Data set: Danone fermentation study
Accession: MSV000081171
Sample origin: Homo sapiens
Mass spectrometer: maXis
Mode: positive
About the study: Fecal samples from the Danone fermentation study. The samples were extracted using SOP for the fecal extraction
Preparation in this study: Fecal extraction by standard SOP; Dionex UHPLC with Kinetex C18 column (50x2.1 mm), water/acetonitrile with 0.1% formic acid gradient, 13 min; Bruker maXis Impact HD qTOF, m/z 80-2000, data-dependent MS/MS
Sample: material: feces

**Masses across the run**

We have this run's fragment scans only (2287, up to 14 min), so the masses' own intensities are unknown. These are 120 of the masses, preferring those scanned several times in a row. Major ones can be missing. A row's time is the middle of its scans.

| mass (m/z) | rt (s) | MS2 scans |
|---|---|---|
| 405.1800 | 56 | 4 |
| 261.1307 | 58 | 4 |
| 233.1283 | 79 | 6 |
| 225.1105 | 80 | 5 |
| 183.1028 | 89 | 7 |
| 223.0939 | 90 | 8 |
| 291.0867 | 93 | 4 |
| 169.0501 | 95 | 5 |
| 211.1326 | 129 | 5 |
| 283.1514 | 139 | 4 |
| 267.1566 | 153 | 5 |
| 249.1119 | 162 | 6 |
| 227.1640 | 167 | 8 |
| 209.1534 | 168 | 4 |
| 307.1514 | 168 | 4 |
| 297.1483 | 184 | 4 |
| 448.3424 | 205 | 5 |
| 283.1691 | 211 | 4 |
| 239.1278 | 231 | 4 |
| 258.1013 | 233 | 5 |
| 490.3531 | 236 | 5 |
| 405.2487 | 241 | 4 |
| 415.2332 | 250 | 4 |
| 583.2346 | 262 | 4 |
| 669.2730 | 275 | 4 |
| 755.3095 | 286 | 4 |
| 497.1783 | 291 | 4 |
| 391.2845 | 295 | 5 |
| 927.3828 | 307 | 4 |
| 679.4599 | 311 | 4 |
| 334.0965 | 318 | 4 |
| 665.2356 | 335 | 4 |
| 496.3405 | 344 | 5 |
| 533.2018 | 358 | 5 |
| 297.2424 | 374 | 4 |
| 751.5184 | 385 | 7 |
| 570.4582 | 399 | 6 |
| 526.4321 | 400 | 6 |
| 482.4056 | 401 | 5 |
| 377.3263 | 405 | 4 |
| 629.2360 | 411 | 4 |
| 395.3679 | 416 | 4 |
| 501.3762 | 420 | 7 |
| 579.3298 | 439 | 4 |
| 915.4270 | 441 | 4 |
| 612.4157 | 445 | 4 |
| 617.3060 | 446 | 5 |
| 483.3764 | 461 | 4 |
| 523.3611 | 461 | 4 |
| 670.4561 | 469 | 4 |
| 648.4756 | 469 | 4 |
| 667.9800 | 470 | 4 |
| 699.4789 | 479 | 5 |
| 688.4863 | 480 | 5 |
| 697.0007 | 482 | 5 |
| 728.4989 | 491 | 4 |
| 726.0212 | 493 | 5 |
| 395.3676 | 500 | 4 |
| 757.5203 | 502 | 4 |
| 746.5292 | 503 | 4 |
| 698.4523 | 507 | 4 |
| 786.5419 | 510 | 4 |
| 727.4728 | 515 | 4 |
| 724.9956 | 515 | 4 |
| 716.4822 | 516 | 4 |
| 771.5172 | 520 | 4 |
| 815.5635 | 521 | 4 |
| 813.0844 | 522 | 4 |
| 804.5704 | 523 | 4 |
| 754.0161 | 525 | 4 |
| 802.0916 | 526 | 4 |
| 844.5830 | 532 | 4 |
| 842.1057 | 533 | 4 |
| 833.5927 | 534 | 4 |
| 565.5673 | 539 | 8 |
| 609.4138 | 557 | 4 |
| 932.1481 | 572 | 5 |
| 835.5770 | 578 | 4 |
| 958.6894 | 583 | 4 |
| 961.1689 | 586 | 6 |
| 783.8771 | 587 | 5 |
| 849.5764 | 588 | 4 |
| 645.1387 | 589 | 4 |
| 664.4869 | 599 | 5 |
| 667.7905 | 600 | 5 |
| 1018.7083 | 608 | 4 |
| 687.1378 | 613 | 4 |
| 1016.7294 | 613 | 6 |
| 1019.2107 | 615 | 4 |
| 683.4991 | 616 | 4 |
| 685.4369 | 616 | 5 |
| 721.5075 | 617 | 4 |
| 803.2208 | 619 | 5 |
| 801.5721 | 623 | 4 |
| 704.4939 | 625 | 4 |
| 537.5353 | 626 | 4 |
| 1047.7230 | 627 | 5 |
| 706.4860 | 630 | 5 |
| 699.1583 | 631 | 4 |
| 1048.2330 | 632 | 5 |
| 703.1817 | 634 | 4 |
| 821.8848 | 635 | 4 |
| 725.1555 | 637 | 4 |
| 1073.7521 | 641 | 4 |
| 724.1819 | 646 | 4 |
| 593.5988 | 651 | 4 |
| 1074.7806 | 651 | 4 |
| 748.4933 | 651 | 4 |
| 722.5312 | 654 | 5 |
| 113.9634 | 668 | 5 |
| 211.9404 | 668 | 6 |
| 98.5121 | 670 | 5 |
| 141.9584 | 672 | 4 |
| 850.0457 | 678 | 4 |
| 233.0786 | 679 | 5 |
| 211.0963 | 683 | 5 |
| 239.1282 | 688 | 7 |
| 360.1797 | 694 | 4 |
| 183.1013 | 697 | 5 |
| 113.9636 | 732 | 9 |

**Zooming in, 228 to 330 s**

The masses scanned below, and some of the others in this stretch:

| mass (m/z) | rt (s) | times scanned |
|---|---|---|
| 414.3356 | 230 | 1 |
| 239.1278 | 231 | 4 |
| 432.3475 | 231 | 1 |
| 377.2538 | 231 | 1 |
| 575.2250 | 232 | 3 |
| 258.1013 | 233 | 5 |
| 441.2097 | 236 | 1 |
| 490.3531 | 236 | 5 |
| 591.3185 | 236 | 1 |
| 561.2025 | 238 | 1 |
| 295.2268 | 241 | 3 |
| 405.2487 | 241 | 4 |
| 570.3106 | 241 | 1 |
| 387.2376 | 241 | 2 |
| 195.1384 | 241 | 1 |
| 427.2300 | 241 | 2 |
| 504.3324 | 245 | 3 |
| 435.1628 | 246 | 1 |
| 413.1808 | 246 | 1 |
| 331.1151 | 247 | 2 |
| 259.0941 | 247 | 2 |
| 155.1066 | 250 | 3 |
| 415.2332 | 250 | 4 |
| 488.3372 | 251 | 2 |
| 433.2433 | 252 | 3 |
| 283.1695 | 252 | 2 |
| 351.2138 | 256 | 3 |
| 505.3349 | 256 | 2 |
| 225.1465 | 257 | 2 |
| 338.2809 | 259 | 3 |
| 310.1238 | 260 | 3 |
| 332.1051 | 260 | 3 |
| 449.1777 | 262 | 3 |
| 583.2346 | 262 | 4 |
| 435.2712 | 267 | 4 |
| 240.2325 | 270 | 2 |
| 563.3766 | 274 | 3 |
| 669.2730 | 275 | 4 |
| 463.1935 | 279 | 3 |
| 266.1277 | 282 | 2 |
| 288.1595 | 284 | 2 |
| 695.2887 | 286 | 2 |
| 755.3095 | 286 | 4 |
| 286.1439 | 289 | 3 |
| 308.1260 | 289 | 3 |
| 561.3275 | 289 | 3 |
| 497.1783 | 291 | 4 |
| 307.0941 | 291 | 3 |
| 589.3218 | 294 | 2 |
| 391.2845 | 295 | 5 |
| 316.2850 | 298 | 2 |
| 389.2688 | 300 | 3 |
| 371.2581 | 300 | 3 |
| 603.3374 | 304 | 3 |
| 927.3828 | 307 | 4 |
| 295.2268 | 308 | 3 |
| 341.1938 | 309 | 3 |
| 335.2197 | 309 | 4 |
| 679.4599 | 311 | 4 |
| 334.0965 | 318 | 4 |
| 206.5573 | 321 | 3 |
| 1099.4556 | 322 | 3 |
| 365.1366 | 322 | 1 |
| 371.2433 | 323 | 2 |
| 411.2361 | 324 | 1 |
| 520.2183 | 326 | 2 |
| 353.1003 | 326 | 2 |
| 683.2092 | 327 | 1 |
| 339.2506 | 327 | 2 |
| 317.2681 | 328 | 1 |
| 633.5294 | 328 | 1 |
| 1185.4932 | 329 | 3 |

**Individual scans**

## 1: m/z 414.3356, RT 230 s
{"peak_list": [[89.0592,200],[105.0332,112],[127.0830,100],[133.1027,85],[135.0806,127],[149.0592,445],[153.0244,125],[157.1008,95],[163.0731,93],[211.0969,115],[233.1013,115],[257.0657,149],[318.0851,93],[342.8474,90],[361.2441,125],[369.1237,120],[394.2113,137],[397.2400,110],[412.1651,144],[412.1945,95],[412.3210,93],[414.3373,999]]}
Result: Tentative composition C27H44NO2+. This scan alone may not settle the call.

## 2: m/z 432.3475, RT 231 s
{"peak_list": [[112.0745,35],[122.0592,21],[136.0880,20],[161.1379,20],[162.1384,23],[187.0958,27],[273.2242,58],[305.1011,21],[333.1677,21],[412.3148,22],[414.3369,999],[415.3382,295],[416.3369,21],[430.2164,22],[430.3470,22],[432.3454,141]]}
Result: Ion formula C27H46NO3+; adduct and structure open. This scan alone may not settle the call.
Annotated peaks: 432.3454 = C27H46NO3+ (precursor); 414.3369 = C27H44NO2+

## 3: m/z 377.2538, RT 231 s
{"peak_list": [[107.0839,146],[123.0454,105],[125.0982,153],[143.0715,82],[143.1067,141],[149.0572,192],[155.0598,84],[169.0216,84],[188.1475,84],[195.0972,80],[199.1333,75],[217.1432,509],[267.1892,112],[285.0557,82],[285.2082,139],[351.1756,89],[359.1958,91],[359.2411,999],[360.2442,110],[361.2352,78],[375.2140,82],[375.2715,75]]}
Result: Tentative composition C19H37O7+. This scan alone may not settle the call.

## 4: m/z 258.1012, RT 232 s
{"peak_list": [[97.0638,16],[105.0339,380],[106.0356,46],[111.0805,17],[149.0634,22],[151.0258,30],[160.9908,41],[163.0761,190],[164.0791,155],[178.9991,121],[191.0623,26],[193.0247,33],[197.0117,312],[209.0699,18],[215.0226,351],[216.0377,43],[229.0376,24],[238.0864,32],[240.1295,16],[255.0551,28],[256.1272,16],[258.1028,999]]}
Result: Likely calcium adduct ion: CaC10H20NO4+.

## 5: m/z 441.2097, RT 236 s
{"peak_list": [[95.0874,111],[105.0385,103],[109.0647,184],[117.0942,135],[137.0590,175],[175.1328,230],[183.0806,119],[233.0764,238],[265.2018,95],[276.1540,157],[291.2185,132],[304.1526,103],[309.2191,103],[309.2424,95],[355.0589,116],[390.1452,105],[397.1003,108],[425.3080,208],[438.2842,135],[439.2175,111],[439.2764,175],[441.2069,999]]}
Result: Tentative composition C20H34NaO9+. This ion alone may not settle the call.

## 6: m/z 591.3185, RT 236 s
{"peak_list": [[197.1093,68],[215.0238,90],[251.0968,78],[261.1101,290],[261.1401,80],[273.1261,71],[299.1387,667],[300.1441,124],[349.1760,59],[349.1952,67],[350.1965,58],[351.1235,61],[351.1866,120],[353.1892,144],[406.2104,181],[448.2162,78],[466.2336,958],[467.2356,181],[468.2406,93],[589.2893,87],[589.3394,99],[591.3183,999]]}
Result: Tentative composition C33H43N4O6+.
Annotated peaks: 591.3183 = C33H43N4O6+ (precursor); 466.2336 = C26H32N3O5+; 406.2104 = C21H30N2O6+•; 353.1892 = C26H25O+; 351.1235 = C21H19O5+; 350.1965 = C19H28NO5+; 349.1952 = C27H25+; 349.1760 = C18H25N2O5+; 299.1387 = C17H19N2O3+; 261.1101 = C13H15N3O3+•

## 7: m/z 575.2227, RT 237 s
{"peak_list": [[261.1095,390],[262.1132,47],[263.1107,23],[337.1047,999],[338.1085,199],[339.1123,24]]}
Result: Tentative composition C31H36NaO9+.
Annotated peaks: 337.1047 = C18H18NaO5+; 261.1095 = C13H18NaO4+

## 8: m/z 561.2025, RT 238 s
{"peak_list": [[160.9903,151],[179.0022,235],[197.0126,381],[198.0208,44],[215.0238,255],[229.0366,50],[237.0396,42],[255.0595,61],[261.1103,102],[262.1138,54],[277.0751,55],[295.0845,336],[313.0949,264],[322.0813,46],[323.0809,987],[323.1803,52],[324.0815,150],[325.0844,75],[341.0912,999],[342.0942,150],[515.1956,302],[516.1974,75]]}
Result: Tentative composition C29H29F4N2O5+. This scan alone may not settle the call.
Annotated peaks: 515.1956 = C28H27F4N2O3+; 341.0912 = C16H13F4N2O2+; 323.0809 = C16H11F4N2O+; 261.1103 = C13H16F3O2+; 198.0208 = C5H6F2NO5+; 179.0022 = C5H3F2NO4+•

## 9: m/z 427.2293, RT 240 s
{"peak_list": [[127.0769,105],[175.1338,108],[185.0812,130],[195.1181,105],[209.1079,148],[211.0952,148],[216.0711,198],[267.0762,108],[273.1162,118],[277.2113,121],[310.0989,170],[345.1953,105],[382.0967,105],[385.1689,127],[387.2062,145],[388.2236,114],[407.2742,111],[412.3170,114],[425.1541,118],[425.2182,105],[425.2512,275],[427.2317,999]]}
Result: Ion formula C20H36NaO8+; adduct and structure open. This ion alone may not settle the call.

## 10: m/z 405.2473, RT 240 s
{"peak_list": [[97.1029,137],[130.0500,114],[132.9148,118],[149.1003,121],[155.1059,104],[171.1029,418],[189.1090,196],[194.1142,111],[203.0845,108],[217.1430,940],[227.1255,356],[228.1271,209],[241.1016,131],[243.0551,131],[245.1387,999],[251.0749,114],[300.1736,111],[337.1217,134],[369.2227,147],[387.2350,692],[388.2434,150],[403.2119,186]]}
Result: Ion formula C20H37O8+; adduct and structure open. This scan alone may not settle the call.

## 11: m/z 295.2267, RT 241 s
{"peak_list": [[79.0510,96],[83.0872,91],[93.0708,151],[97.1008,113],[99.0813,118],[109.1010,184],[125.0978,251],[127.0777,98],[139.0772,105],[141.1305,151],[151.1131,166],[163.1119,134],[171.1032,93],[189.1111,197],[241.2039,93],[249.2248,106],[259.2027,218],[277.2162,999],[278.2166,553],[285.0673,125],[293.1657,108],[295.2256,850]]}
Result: Ion formula C18H31O3+; adduct and structure open.

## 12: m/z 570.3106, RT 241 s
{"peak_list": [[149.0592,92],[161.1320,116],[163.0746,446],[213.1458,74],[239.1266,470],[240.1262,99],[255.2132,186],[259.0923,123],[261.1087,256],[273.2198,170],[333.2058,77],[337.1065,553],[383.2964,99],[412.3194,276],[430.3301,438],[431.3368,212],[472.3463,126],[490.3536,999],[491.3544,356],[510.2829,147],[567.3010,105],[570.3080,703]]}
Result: C29H48NO8S+; most likely C29H47NO8S as [M+H]+. No structure assigned. Likely class: Steroids and steroid derivatives. This scan alone may not settle the call.
Annotated peaks: 570.3080 = C29H48NO8S+ (precursor); 490.3536 = C29H48NO5+; 430.3301 = C27H44NO3+; 412.3194 = C27H42NO2+; 383.2964 = C23H43O2S+; 333.2058 = C20H29O4+; 255.2132 = C16H31S+; 240.1262 = C9H22NO4S+; 239.1266 = C13H19O4+; 163.0746 = C10H11O2+; 161.1320 = C12H17+; 149.0592 = C9H9O2+

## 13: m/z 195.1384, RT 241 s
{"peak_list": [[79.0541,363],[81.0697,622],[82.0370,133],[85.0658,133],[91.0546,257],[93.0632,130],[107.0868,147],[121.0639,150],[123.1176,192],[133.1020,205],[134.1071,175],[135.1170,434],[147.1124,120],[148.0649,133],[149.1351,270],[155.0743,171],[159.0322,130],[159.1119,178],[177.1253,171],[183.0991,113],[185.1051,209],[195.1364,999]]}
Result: Ion formula C12H19O2+; adduct and structure open.

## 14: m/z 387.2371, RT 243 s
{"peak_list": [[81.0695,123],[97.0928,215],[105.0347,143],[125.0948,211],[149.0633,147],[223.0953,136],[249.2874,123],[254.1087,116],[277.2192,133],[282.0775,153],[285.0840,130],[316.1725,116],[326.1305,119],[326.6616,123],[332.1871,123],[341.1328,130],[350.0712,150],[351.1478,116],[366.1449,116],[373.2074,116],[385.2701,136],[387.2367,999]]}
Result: Tentative composition C20H35O7+. This scan alone may not settle the call. Much of the strong signal is not assigned to this ion.

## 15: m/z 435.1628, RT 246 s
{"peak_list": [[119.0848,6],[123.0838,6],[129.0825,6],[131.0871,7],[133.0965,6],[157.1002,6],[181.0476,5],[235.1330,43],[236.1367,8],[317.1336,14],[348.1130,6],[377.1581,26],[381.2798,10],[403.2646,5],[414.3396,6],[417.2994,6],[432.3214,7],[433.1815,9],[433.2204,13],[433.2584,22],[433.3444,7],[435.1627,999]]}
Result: Tentative composition C20H28NaO9+.

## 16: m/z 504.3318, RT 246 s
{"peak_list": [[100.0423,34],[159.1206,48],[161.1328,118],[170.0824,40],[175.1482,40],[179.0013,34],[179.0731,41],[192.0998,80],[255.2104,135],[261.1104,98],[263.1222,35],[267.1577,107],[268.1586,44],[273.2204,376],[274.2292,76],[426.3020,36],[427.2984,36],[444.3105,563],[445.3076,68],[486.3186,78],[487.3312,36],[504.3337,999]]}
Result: C29H46NO6+; most likely C29H45NO6 as [M+H]+. No structure assigned. Likely class: Steroids and steroid derivatives.
Annotated peaks: 504.3337 = C29H46NO6+ (precursor); 444.3105 = C27H42NO4+; 274.2292 = C19H30O+•; 273.2204 = C19H29O+; 255.2104 = C19H27+; 175.1482 = C13H19+; 161.1328 = C12H17+
Candidates for C29H45NO6 [M+H]+, with the chance of each: CC(=O)OC1CC(C(=O)O)CNC12OC1CC3C4CCC5CC(O)CCC5(C)C4CCC3(C)C1C2C (in silico): 0.11; not listed: 0.89

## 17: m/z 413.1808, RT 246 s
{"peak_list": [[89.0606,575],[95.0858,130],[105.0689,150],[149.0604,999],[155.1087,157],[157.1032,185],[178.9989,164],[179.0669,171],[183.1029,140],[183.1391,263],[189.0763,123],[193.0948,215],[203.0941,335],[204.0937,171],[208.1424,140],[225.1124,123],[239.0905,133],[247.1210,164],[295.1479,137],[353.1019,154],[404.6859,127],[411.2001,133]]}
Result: Tentative composition C21H25N4O5+. This scan alone may not settle the call.
Annotated peaks: 247.1210 = C14H17NO3+•; 239.0905 = C12H15O5+; 204.0937 = C16H12+•; 203.0941 = C12H13NO2+•; 179.0669 = C5H11N2O5+; 149.0604 = C9H9O2+; 105.0689 = C8H9+; 95.0858 = C7H11+

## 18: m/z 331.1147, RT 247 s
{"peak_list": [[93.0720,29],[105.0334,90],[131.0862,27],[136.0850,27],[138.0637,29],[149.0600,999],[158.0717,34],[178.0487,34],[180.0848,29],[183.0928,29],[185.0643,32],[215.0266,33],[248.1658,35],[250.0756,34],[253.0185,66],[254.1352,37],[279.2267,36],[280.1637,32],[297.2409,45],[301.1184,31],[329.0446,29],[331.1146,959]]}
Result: Tentative composition C16H20NaO6+.
Annotated peaks: 331.1146 = C16H20NaO6+ (precursor); 149.0600 = C9H9O2+; 105.0334 = C7H5O+

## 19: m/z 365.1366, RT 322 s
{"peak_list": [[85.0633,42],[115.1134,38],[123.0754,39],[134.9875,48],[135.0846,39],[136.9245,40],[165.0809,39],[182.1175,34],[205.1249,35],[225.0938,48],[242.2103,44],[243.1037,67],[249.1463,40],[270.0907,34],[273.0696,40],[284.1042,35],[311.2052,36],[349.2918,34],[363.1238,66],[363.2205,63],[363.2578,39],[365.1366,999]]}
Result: Tentative composition C20H22NaO5+. This scan alone may not settle the call.

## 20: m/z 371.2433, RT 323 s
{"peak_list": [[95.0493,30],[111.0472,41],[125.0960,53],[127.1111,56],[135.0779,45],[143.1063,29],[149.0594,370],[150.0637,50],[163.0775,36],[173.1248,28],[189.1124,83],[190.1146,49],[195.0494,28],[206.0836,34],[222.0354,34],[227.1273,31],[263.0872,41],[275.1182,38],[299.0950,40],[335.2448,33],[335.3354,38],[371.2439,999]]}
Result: Tentative composition C20H35O6+. This scan alone may not settle the call.
Annotated peaks: 371.2439 = C20H35O6+ (precursor); 227.1273 = C12H19O4+; 189.1124 = C9H17O4+; 149.0594 = C9H9O2+; 143.1063 = C8H15O2+; 127.1111 = C8H15O+; 125.0960 = C8H13O+; 95.0493 = C6H7O+

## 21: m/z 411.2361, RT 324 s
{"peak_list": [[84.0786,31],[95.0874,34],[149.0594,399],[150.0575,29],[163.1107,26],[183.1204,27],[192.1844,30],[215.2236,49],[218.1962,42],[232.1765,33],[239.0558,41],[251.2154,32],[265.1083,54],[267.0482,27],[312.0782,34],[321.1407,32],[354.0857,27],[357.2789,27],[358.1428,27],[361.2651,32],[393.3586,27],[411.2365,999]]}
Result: Tentative composition C20H36NaO7+.
Annotated peaks: 411.2365 = C20H36NaO7+ (precursor); 163.1107 = C11H15O+; 149.0594 = C9H9O2+

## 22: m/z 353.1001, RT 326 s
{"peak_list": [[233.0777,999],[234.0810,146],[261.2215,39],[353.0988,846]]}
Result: C18H18NaO6+; most likely C18H18O6 as [M+Na]+. No structure assigned.
Annotated peaks: 353.0988 = C18H18NaO6+ (precursor); 233.0777 = C11H14NaO4+
Candidates for C18H18O6 [M+Na]+, with the chance of each: O=C(OCCOCCOC(=O)c1ccccc1O)c1ccccc1 (in silico): 0.19; not listed: 0.81

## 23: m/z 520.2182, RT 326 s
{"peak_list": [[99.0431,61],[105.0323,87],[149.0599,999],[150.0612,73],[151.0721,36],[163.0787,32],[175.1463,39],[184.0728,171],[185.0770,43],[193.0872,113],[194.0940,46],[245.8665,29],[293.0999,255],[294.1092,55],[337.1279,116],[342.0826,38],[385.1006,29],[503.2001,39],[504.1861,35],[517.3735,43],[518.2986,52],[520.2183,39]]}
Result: Tentative composition C26H34NO10+. This scan alone may not settle the call.
Annotated peaks: 520.2183 = C26H34NO10+ (precursor); 337.1279 = C17H21O7+; 149.0599 = C9H9O2+; 99.0431 = C5H7O2+

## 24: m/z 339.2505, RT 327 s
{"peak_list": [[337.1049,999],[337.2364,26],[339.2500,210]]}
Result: Tentative composition C18H36NaO4+. Much of the strong signal is not assigned to this ion.

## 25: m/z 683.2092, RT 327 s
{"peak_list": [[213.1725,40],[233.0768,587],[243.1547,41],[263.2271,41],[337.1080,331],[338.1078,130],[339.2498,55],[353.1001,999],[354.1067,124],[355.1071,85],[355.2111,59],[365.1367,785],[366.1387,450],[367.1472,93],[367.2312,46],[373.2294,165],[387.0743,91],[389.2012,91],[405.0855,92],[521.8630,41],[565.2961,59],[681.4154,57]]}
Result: Appears at about the same time as scan 22, and together they fit one molecule, C18H18O6, as [M+Na]+ there and [2M+Na]+ here. That would make the ion C36H36NaO12+.
Annotated peaks: 367.1472 = C29H19+; 354.1067 = C18H19NaO6+•; 353.1001 = C18H18NaO6+; 338.1078 = C27H14+•; 337.1080 = C20H17O5+

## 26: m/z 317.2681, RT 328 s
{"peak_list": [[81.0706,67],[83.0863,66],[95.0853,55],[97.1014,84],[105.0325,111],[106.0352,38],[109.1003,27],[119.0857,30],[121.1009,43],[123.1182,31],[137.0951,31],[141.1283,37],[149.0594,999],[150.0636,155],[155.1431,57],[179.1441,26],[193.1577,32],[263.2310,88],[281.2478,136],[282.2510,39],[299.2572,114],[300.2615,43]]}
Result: Ion formula C18H37O4+; adduct and structure open. This scan alone may not settle the call.

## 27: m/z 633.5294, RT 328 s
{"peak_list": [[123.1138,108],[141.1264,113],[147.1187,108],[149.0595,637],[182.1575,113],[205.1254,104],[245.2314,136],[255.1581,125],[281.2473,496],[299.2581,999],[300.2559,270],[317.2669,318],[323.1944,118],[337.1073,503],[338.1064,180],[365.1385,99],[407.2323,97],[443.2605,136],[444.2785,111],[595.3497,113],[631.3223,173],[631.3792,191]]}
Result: Tentative composition C36H73O8+.

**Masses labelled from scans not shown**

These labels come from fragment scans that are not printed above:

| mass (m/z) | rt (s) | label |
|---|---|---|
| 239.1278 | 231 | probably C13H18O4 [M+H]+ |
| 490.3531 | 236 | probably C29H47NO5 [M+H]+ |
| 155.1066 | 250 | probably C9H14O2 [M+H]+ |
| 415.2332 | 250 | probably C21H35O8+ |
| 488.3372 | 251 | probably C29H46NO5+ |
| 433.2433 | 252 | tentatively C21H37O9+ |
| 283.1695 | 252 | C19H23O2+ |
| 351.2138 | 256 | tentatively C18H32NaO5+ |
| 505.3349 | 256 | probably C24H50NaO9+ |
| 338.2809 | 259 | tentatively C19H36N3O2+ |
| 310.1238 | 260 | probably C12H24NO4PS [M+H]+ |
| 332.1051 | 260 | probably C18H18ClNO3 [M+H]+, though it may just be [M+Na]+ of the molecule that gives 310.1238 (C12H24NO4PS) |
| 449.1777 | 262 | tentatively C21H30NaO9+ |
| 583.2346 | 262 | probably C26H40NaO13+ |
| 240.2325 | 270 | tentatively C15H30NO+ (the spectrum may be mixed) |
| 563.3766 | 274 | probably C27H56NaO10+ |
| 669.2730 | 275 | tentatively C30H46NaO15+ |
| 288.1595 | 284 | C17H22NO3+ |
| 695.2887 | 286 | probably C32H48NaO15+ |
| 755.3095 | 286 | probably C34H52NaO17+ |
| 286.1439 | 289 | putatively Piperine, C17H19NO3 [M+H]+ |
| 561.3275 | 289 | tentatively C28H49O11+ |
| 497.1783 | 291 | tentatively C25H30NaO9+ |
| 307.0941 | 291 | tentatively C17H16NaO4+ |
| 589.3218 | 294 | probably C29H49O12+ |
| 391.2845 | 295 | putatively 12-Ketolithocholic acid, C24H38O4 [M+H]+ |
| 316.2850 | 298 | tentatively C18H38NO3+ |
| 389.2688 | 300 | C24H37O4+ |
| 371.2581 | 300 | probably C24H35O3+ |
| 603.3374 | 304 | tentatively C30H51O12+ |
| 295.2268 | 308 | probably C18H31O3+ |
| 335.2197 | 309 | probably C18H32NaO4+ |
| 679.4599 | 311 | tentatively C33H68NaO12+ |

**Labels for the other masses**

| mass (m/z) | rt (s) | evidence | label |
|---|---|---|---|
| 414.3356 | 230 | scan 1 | tentatively C27H44NO2+ |
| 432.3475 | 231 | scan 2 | probably C27H46NO3+ |
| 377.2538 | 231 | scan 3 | tentatively C19H37O7+ |
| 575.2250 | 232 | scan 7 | tentatively C31H36NaO9+ |
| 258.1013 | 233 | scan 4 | probably a calcium adduct ion |
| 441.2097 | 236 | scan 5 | tentatively C20H34NaO9+ |
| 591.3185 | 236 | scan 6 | tentatively C33H43N4O6+ |
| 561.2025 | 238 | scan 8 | tentatively C29H29F4N2O5+ |
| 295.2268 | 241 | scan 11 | probably C18H31O3+ |
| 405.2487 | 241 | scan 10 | probably C20H37O8+ |
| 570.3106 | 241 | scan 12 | probably C29H47NO8S [M+H]+ |
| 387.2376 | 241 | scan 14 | tentatively C20H35O7+ (the spectrum may be mixed) |
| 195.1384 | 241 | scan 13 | probably C12H19O2+ |
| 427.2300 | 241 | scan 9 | probably C20H36NaO8+ |
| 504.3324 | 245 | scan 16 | probably C29H45NO6 [M+H]+ |
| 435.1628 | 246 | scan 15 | tentatively C20H28NaO9+ |
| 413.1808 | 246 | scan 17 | tentatively C21H25N4O5+ |
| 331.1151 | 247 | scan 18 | tentatively C16H20NaO6+ |
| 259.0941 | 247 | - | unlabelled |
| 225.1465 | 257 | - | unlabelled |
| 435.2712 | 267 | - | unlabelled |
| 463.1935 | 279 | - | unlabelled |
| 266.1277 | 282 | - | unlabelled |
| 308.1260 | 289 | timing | probably [M+Na]+ of the molecule that gives 286.1439 (putatively Piperine) |
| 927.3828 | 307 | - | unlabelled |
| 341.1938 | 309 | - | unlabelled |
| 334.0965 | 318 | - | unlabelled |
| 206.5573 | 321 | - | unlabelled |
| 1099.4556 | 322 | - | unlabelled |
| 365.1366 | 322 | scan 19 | tentatively C20H22NaO5+ |
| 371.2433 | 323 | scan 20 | tentatively C20H35O6+ |
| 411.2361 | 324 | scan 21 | tentatively C20H36NaO7+ |
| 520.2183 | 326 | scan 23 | tentatively C26H34NO10+ |
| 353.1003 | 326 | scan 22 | probably C18H18O6 [M+Na]+ |
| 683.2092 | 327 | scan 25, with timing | probably [2M+Na]+ of the molecule that gives 353.1003 (C18H18O6) |
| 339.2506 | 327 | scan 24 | tentatively C18H36NaO4+ (the spectrum may be mixed) |
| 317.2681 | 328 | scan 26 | probably C18H37O4+ |
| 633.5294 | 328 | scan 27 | tentatively C36H73O8+ |
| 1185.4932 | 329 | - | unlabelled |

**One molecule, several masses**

- At 289 s, 2 masses probably come from one molecule, putatively Piperine (C17H19NO3): 286.1439 [M+H]+ and 308.1260 [M+Na]+.
- At 326 s, 2 masses probably come from one molecule, C18H18O6: 353.1003 [M+Na]+ and 683.2092 [2M+Na]+.